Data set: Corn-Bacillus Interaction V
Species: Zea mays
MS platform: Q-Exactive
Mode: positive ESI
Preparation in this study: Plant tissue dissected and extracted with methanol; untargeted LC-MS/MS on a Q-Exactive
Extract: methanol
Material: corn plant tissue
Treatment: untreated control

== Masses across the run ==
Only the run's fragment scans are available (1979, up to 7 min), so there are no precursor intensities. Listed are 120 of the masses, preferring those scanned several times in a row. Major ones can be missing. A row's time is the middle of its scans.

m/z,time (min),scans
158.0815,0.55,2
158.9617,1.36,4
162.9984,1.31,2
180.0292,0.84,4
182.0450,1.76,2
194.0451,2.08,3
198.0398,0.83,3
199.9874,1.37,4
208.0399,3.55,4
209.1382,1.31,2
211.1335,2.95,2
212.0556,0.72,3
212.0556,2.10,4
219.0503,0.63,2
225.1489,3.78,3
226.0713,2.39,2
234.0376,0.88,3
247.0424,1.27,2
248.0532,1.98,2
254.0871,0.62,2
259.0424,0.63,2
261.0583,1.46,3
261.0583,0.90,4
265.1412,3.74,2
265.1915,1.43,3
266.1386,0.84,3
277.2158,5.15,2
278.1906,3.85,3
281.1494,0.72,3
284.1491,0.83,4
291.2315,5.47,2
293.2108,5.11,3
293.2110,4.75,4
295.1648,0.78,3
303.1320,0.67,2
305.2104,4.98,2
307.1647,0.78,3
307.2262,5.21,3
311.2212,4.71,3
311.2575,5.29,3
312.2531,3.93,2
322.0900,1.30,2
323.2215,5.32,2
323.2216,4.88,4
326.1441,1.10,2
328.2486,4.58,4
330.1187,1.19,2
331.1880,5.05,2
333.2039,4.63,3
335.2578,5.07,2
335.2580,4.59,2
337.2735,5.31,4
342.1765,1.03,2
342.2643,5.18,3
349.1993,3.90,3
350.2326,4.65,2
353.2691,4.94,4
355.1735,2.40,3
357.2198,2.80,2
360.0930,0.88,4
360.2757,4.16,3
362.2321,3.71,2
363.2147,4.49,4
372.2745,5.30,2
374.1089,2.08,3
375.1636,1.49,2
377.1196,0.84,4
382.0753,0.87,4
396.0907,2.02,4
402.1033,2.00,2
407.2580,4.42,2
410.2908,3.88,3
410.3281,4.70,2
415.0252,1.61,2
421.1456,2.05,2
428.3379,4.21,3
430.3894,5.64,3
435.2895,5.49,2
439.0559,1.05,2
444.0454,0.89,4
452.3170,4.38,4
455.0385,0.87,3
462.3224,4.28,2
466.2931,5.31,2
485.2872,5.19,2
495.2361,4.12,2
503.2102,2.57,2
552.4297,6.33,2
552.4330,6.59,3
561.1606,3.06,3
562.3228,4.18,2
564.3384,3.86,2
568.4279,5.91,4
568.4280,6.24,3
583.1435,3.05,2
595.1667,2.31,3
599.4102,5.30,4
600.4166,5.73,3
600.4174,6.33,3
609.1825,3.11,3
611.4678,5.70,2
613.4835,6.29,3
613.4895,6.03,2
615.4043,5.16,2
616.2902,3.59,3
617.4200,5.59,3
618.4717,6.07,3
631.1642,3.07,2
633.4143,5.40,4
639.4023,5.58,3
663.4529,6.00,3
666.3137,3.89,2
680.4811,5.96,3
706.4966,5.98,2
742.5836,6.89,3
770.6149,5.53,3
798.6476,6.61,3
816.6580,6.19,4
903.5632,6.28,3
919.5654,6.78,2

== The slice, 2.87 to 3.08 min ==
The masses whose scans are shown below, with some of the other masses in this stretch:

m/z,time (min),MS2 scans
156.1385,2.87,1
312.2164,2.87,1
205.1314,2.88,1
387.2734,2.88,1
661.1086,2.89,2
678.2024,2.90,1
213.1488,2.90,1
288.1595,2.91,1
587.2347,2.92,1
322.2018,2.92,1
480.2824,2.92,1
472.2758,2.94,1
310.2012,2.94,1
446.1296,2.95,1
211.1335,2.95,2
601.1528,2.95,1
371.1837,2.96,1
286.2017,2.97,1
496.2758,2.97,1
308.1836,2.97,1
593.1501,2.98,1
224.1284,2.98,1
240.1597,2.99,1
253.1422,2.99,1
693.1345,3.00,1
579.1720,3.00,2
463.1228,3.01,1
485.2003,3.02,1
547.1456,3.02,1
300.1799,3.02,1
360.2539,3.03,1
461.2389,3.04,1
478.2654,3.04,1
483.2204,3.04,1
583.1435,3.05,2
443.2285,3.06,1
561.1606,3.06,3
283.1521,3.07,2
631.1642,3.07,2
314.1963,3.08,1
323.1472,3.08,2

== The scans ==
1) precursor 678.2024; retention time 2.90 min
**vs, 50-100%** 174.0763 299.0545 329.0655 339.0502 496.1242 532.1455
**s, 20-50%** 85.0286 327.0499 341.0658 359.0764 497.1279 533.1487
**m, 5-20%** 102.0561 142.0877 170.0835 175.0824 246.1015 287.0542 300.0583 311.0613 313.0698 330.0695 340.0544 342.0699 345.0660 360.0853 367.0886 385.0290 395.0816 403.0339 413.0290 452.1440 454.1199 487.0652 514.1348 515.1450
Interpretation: Ion C31H36NO16+, likely [M+H]+ of C31H35NO16; structure open. Estimated probability 0.92.
Peaks:
  532.1455: C25H26NO12+
  514.1348: C25H24NO11+
  496.1242: C25H22NO10+
  454.1199: C16H24NO14+
  403.0339: C11H15O16+
  395.0816: C14H19O13+
  367.0886: C13H19O12+
  360.0853: C21H14NO5+
  359.0764: C18H15O8+
  345.0660: C10H17O13+
  341.0658: C18H13O7+
  339.0502: C18H11O7+
  329.0655: C17H13O7+
  327.0499: C17H11O7+
  313.0698: C17H13O6+
  311.0613: C10H15O11+
  299.0545: C16H11O6+
  287.0542: C15H11O6+
  174.0763: C7H12NO4+
  85.0286: C4H5O2+

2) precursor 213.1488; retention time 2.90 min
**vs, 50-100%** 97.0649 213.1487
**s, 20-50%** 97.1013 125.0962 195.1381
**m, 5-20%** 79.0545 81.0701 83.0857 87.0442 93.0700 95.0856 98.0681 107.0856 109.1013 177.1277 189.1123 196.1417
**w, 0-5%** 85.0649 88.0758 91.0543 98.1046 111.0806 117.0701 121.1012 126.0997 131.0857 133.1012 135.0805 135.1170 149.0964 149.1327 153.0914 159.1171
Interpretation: The ion is C12H21O3+. Estimated probability 1.00.
Peaks:
  213.1487: C12H21O3+ precursor
  195.1381: C12H19O2+
  177.1277: C12H17O+
  159.1171: C12H15+
  149.1327: C11H17+
  149.0964: C10H13O+
  135.1170: C10H15+
  135.0805: C9H11O+
  133.1012: C10H13+
  131.0857: C10H11+
  125.0962: C8H13O+
  117.0701: C9H9+
  111.0806: C7H11O+
  109.1013: C8H13+
  107.0856: C8H11+
  97.1013: C7H13+
  97.0649: C6H9O+
  95.0856: C7H11+
  93.0700: C7H9+
  91.0543: C7H7+
  87.0442: C4H7O2+
  85.0649: C5H9O+
  83.0857: C6H11+
  81.0701: C6H9+
  79.0545: C6H7+

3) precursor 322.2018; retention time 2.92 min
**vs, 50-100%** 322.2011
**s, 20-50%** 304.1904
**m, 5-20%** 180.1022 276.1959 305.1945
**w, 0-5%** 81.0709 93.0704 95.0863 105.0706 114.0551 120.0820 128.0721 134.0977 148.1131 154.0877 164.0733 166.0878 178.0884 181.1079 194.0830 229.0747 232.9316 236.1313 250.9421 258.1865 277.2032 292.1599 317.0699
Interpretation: The ion is C18H28NO4+. Estimated probability 0.99.
Peaks:
  322.2011: C18H28NO4+ precursor
  304.1904: C18H26NO3+
  276.1959: C17H26NO2+
  258.1865: C17H24NO+
  180.1022: C10H14NO2+
  114.0551: C5H8NO2+
  105.0706: C8H9+
  95.0863: C7H11+
  81.0709: C6H9+

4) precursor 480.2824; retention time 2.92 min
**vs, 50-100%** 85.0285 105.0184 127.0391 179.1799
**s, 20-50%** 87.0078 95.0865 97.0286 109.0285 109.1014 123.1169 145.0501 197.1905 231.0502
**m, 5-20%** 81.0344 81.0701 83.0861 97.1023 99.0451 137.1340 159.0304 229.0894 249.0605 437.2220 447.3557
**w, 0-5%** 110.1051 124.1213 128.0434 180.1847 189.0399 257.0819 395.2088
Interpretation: Ion C22H42NO10+, likely [M+NH4]+ of C22H38O10; structure open. Estimated probability 0.99.
Peaks:
  249.0605: C9H13O8+
  231.0502: C9H11O7+
  229.0894: C17H11N+•
  197.1905: C13H25O+
  179.1799: C13H23+
  145.0501: C6H9O4+
  127.0391: C6H7O3+
  123.1169: C9H15+
  109.1014: C8H13+
  109.0285: C6H5O2+
  105.0184: C3H5O4+
  99.0451: C5H7O2+
  97.1023: C7H13+
  97.0286: C5H5O2+
  95.0865: C7H11+
  87.0078: C3H3O3+
  85.0285: C4H5O2+
  83.0861: C6H11+
  81.0701: C6H9+
  81.0344: C5H5O+

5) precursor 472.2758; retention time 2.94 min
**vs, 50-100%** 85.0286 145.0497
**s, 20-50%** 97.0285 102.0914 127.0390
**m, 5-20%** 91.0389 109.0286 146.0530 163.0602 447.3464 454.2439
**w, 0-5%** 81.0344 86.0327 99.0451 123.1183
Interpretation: The ion is C20H42NO11+. Estimated probability 1.00.
Peaks:
  163.0602: C6H11O5+
  145.0497: C6H9O4+
  127.0390: C6H7O3+
  109.0286: C6H5O2+
  97.0285: C5H5O2+
  91.0389: C3H7O3+
  85.0286: C4H5O2+

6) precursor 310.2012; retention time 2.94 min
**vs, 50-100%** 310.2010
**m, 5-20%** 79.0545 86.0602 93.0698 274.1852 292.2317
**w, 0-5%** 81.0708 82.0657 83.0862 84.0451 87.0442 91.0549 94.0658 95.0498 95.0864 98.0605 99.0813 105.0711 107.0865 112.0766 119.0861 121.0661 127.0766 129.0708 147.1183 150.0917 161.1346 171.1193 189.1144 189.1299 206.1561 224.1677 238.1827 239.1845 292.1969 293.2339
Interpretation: The ion is C17H28NO4+. Estimated probability 1.00.
Peaks:
  310.2010: C17H28NO4+ precursor
  150.0917: C9H12NO+
  129.0708: C10H9+
  119.0861: C9H11+
  112.0766: C6H10NO+
  107.0865: C8H11+
  99.0813: C6H11O+
  98.0605: C5H8NO+
  95.0864: C7H11+
  95.0498: C6H7O+
  94.0658: C6H8N+
  93.0698: C7H9+
  91.0549: C7H7+
  87.0442: C4H7O2+
  86.0602: C4H8NO+
  84.0451: C4H6NO+
  83.0862: C6H11+
  82.0657: C5H8N+
  81.0708: C6H9+
  79.0545: C6H7+

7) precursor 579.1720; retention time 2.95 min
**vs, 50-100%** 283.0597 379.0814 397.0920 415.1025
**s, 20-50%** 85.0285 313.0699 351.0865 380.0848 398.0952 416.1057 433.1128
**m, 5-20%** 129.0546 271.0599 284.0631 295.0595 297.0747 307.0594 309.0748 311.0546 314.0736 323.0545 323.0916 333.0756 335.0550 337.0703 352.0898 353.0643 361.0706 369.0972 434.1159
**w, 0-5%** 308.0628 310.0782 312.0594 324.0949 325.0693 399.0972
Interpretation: Tentative: isovitexin 2''-O-rhamnoside (C27H30O14, [M+H]+), C1(O)C(O)C(C)OC(OC2C(c3c(O)cc4oc(-c5ccc(O)cc5)cc(=O)c4c3O)OC(CO)C(O)C2O)C1O, or a close isomer. Alternative with the same formula: Vitexin-2''-O-rhamnoside (CC1OC(OC2C(c3c(O)cc(O)c4c(=O)cc(-c5ccc(O)cc5)oc34)OC(CO)C(O)C2O)C(O)C(O)C1O).
Peaks:
  433.1128: C21H21O10+
  415.1025: C21H19O9+
  397.0920: C21H17O8+
  351.0865: C20H15O6+
  337.0703: C19H13O6+
  325.0693: C18H13O6+
  323.0916: C19H15O5+
  313.0699: C17H13O6+
  309.0748: C18H13O5+
  307.0594: C18H11O5+
  297.0747: C17H13O5+
  295.0595: C17H11O5+
  283.0597: C16H11O5+
  271.0599: C15H11O5+
  129.0546: C6H9O3+
  85.0285: C4H5O2+

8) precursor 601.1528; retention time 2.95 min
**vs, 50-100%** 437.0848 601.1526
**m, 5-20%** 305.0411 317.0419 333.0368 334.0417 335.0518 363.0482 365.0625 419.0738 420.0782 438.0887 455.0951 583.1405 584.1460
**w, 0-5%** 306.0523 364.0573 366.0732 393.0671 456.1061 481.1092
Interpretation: Comes out with scan 7, and the two masses fit one molecule, C27H30O14, as [M+H]+ there and [M+Na]+ here. C27H30O14, [M+Na]+: isovitexin 2''-O-rhamnoside or an isomer (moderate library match). CC1OC(OC2C(c3c(O)cc4oc(-c5ccc(O)cc5)cc(=O)c4c3O)OC(CO)C(O)C2O)C(O)C(O)C1O.
Peaks:
  601.1526: C27H30NaO14+ precursor
  583.1405: C27H28NaO13+
  481.1092: C23H22NaO10+
  455.0951: C21H20NaO10+
  437.0848: C21H18NaO9+
  419.0738: C21H16NaO8+
  365.0625: C18H14NaO7+
  335.0518: C17H12NaO6+
  305.0411: C16H10NaO5+

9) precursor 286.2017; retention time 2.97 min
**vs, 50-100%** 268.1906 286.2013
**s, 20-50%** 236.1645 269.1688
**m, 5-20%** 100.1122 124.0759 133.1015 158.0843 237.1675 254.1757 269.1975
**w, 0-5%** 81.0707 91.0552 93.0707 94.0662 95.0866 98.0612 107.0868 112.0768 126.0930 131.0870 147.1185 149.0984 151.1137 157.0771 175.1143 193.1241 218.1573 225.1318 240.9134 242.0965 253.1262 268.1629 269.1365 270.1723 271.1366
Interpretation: The ion is C15H28NO4+. Estimated probability 0.99.
Peaks:
  286.2013: C15H28NO4+ precursor
  268.1906: C15H26NO3+
  254.1757: C14H24NO3+
  236.1645: C14H22NO2+
  133.1015: C10H13+
  124.0759: C7H10NO+
  112.0768: C6H10NO+
  100.1122: C6H14N+
  95.0866: C7H11+
  93.0707: C7H9+
  91.0552: C7H7+
  81.0707: C6H9+

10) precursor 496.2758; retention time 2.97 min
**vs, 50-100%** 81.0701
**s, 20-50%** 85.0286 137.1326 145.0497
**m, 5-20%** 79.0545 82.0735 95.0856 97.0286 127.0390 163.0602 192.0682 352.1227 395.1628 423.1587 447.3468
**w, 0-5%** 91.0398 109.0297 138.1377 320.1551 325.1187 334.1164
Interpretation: Ion C22H42NO11+, likely [M+NH4]+ of C22H38O11; structure open. Estimated probability 1.00.
Peaks:
  352.1227: C13H22NO10+
  163.0602: C6H11O5+
  145.0497: C6H9O4+
  137.1326: C10H17+
  127.0390: C6H7O3+
  97.0286: C5H5O2+
  95.0856: C7H11+
  85.0286: C4H5O2+
  81.0701: C6H9+
  79.0545: C6H7+

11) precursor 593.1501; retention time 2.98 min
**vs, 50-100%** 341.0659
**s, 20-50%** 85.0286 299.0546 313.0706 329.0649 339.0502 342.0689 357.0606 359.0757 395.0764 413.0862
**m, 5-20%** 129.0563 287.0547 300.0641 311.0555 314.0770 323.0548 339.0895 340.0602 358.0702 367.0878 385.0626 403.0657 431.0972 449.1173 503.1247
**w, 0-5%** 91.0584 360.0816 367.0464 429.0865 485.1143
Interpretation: Ion C27H29O15+, likely [M+H]+ of C27H28O15; structure open. Estimated probability 0.97.
Peaks:
  431.0972: C21H19O10+
  413.0862: C21H17O9+
  403.0657: C19H15O10+
  395.0764: C21H15O8+
  385.0626: C12H17O14+
  367.0878: C13H19O12+
  359.0757: C18H15O8+
  357.0606: C18H13O8+
  341.0659: C18H13O7+
  339.0502: C18H11O7+
  329.0649: C17H13O7+
  323.0548: C18H11O6+
  313.0706: C17H13O6+
  311.0555: C17H11O6+
  299.0546: C16H11O6+
  287.0547: C15H11O6+
  85.0286: C4H5O2+

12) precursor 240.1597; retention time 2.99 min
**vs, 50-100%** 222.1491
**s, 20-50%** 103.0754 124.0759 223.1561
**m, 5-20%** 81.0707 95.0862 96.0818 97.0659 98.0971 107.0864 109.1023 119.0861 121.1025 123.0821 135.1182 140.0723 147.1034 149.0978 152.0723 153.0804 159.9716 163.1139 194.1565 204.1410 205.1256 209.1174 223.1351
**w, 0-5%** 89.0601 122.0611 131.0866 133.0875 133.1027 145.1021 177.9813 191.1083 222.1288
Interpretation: The ion is C13H22NO3+. Estimated probability 0.99.
Peaks:
  223.1561: C13H21NO2+•
  222.1491: C13H20NO2+
  209.1174: C12H17O3+
  145.1021: C11H13+
  124.0759: C7H10NO+
  119.0861: C9H11+
  107.0864: C8H11+
  103.0754: C5H11O2+
  98.0971: C6H12N+
  96.0818: C6H10N+
  95.0862: C7H11+
  81.0707: C6H9+

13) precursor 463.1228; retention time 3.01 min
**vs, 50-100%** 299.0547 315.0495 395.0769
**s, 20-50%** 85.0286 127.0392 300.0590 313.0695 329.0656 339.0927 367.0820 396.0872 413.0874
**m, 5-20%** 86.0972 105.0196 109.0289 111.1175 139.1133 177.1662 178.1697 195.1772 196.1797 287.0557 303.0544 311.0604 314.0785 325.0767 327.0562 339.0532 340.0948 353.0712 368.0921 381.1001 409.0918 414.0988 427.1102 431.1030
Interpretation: The ion is C22H23O11+. Estimated probability 0.99.
Peaks:
  413.0874: C21H17O9+
  409.0918: C22H17O8+
  395.0769: C21H15O8+
  367.0820: C20H15O7+
  329.0656: C17H13O7+
  325.0767: C11H17O11+
  315.0495: C16H11O7+
  313.0695: C17H13O6+
  311.0604: C10H15O11+
  299.0547: C16H11O6+
  287.0557: C15H11O6+
  127.0392: C6H7O3+
  111.1175: C8H15+
  109.0289: C6H5O2+
  85.0286: C4H5O2+

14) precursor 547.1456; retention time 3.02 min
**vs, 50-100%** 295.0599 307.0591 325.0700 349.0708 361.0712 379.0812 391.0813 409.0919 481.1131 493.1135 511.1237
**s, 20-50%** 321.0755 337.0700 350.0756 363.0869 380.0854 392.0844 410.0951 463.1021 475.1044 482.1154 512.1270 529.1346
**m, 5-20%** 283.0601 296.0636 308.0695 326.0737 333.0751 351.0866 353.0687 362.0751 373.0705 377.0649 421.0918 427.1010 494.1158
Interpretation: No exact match. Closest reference: Isoschaftoside, O=c1cc(-c2ccc(O)cc2)oc2c(C3OC(CO)C(O)C(O)C3O)c(O)c(C3OCC(O)C(O)C3O)c(O)c12 ([M+H]+ 565.1552), shifted by -18.0106 (-H2O). That gives C26H27O13+. Treat the relationship as a lead only.
Peaks:
  529.1346: C26H25O12+
  511.1237: C26H23O11+
  493.1135: C26H21O10+
  481.1131: C25H21O10+
  475.1044: C26H19O9+
  463.1021: C25H19O9+
  427.1010: C22H19O9+
  421.0918: C23H17O8+
  409.0919: C22H17O8+
  379.0812: C21H15O7+
  363.0869: C21H15O6+
  351.0866: C20H15O6+
  349.0708: C20H13O6+
  337.0700: C19H13O6+
  333.0751: C20H13O5+
  325.0700: C18H13O6+
  308.0695: C18H12O5+•
  307.0591: C18H11O5+
  295.0599: C17H11O5+

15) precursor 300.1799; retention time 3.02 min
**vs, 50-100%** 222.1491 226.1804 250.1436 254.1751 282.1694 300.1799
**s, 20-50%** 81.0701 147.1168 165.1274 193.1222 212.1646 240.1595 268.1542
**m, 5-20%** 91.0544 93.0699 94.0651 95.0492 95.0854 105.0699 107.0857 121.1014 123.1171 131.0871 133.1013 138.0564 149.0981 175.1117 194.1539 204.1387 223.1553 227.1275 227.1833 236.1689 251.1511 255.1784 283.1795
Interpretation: The ion is C15H26NO5+. Estimated probability 0.93.
Peaks:
  300.1799: C15H26NO5+ precursor
  283.1795: C15H25NO4+•
  282.1694: C15H24NO4+
  268.1542: C14H22NO4+
  254.1751: C14H24NO3+
  251.1511: C14H21NO3+•
  250.1436: C14H20NO3+
  240.1595: C13H22NO3+
  227.1275: C12H19O4+
  226.1804: C13H24NO2+
  222.1491: C13H20NO2+
  212.1646: C12H22NO2+
  204.1387: C13H18NO+
  194.1539: C12H20NO+
  193.1222: C12H17O2+
  175.1117: C12H15O+
  165.1274: C11H17O+
  147.1168: C11H15+
  133.1013: C10H13+
  123.1171: C9H15+
  107.0857: C8H11+
  105.0699: C8H9+
  95.0854: C7H11+
  95.0492: C6H7O+
  94.0651: C6H8N+
  93.0699: C7H9+
  91.0544: C7H7+
  81.0701: C6H9+

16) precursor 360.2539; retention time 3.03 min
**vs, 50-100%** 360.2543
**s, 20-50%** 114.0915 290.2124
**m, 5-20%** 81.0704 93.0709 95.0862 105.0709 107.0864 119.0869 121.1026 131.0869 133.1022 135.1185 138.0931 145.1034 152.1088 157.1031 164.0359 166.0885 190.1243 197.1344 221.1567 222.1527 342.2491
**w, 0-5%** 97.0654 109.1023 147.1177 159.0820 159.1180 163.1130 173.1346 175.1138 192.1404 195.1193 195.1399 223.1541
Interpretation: Best ion formula, uncertain: C22H34NO3+.

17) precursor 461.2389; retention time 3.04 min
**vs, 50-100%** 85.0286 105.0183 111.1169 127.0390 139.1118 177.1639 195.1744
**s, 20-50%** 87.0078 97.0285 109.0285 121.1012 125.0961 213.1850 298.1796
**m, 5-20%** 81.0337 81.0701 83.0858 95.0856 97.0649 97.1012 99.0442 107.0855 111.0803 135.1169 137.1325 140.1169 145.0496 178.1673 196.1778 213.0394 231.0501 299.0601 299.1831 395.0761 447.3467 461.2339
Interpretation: Ion C22H37O10+, likely [M+H]+ of C22H36O10; structure open. Estimated probability 0.97.
Structure candidates for C22H36O10 [M+H]+, most likely first:
  0.10 CC(CCC1C(C)CC(=O)CC1(C)C)OC1OC(COC(=O)CC(=O)O)C(O)C(O)C1O (in silico)
  0.90 not listed
Peaks:
  461.2339: C22H37O10+ precursor
  298.1796: C16H26O5+•
  231.0501: C9H11O7+
  213.1850: C13H25O2+
  213.0394: C9H9O6+
  195.1744: C13H23O+
  177.1639: C13H21+
  145.0496: C6H9O4+
  139.1118: C9H15O+
  137.1325: C10H17+
  135.1169: C10H15+
  127.0390: C6H7O3+
  125.0961: C8H13O+
  111.1169: C8H15+
  111.0803: C7H11O+
  109.0285: C6H5O2+
  107.0855: C8H11+
  105.0183: C3H5O4+
  99.0442: C5H7O2+
  97.1012: C7H13+
  97.0649: C6H9O+
  97.0285: C5H5O2+
  95.0856: C7H11+
  87.0078: C3H3O3+
  85.0286: C4H5O2+
  83.0858: C6H11+
  81.0701: C6H9+
  81.0337: C5H5O+

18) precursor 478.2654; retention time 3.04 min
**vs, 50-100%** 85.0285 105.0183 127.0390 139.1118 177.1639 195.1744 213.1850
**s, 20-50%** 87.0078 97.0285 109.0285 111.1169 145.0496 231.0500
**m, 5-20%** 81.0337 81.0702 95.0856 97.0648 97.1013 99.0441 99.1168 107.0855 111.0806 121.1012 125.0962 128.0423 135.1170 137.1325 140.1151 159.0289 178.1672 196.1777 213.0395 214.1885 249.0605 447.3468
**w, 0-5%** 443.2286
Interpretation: Appears at about the same time as scan 17, and the two masses fit one molecule, C22H36O10, as [M+H]+ there and [M+NH4]+ here. That would make the ion C22H40NO10+.
Peaks:
  443.2286: C22H35O9+
  249.0605: C9H13O8+
  231.0500: C9H11O7+
  213.1850: C13H25O2+
  213.0395: C9H9O6+
  195.1744: C13H23O+
  177.1639: C13H21+
  159.0289: C6H7O5+
  145.0496: C6H9O4+
  139.1118: C9H15O+
  137.1325: C10H17+
  135.1170: C10H15+
  127.0390: C6H7O3+
  125.0962: C8H13O+
  111.1169: C8H15+
  111.0806: C7H11O+
  109.0285: C6H5O2+
  107.0855: C8H11+
  105.0183: C3H5O4+
  99.1168: C7H15+
  99.0441: C5H7O2+
  97.1013: C7H13+
  97.0648: C6H9O+
  97.0285: C5H5O2+
  95.0856: C7H11+
  87.0078: C3H3O3+
  85.0285: C4H5O2+
  81.0702: C6H9+
  81.0337: C5H5O+

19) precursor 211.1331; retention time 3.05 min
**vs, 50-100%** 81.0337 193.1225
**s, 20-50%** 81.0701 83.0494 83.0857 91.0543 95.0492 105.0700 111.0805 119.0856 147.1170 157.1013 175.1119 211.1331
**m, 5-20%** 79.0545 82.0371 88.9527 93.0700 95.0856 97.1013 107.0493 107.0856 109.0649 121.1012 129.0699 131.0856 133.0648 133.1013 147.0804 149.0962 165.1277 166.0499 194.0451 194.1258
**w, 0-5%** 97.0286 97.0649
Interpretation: The ion is C12H19O3+. Estimated probability 1.00.
Peaks:
  211.1331: C12H19O3+ precursor
  193.1225: C12H17O2+
  175.1119: C12H15O+
  165.1277: C11H17O+
  157.1013: C12H13+
  149.0962: C10H13O+
  147.1170: C11H15+
  147.0804: C10H11O+
  133.1013: C10H13+
  133.0648: C9H9O+
  131.0856: C10H11+
  129.0699: C10H9+
  119.0856: C9H11+
  111.0805: C7H11O+
  109.0649: C7H9O+
  107.0856: C8H11+
  107.0493: C7H7O+
  105.0700: C8H9+
  97.1013: C7H13+
  97.0649: C6H9O+
  97.0286: C5H5O2+
  95.0856: C7H11+
  95.0492: C6H7O+
  93.0700: C7H9+
  91.0543: C7H7+
  83.0857: C6H11+
  83.0494: C5H7O+
  81.0701: C6H9+
  81.0337: C5H5O+
  79.0545: C6H7+

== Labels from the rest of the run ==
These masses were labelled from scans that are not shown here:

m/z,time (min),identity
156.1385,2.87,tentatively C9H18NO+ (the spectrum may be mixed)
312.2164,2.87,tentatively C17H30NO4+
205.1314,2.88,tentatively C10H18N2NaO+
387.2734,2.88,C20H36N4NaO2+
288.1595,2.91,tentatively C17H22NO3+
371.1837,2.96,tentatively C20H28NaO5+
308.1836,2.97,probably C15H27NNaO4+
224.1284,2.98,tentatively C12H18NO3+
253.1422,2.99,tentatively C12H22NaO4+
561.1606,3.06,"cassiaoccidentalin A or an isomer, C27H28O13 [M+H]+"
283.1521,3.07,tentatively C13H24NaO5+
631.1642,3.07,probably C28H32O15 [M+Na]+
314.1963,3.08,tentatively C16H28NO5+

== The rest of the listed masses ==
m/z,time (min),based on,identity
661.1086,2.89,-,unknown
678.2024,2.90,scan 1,probably C31H35NO16 [M+H]+
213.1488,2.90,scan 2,C12H21O3+
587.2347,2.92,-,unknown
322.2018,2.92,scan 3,C18H28NO4+
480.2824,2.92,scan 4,probably C22H38O10 [M+NH4]+
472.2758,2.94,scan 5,C20H42NO11+
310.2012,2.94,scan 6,C17H28NO4+
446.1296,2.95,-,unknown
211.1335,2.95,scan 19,C12H19O3+
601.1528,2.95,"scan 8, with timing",probably [M+Na]+ of the molecule that gives 579.1720 (tentatively isovitexin 2''-O-rhamnoside or an isomer)
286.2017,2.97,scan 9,C15H28NO4+
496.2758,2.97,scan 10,probably C22H38O11 [M+NH4]+
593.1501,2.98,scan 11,probably C27H28O15 [M+H]+
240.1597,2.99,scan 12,C13H22NO3+
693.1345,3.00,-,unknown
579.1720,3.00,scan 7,"tentatively isovitexin 2''-O-rhamnoside or an isomer, C27H30O14 [M+H]+"
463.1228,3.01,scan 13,C22H23O11+
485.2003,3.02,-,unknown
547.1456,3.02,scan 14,C26H27O13+
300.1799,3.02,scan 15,C15H26NO5+
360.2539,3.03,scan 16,tentatively C22H34NO3+
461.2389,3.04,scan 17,probably C22H36O10 [M+H]+
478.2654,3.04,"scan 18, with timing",probably [M+NH4]+ of the molecule that gives 461.2389 (C22H36O10)
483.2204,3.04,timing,probably [M+Na]+ of the molecule that gives 461.2389 (C22H36O10)
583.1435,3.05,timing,probably [M+Na]+ of the molecule that gives 561.1606 (cassiaoccidentalin A or an isomer)
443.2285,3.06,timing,probably [M+H-H2O]+ of the molecule that gives 461.2389 (C22H36O10)
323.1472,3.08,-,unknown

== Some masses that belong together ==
- At 3.00 min, 2 masses probably come from one molecule, tentatively isovitexin 2''-O-rhamnoside or an isomer (C27H30O14): 579.1720 [M+H]+ and 601.1528 [M+Na]+.
- At 3.04 min, 4 masses probably come from one molecule, C22H36O10: 461.2389 [M+H]+, 483.2204 [M+Na]+, 478.2654 [M+NH4]+ and 443.2285 [M+H-H2O]+.
- At 3.06 min, 2 masses probably come from one molecule, cassiaoccidentalin A or an isomer (C27H28O13): 561.1606 [M+H]+ and 583.1435 [M+Na]+.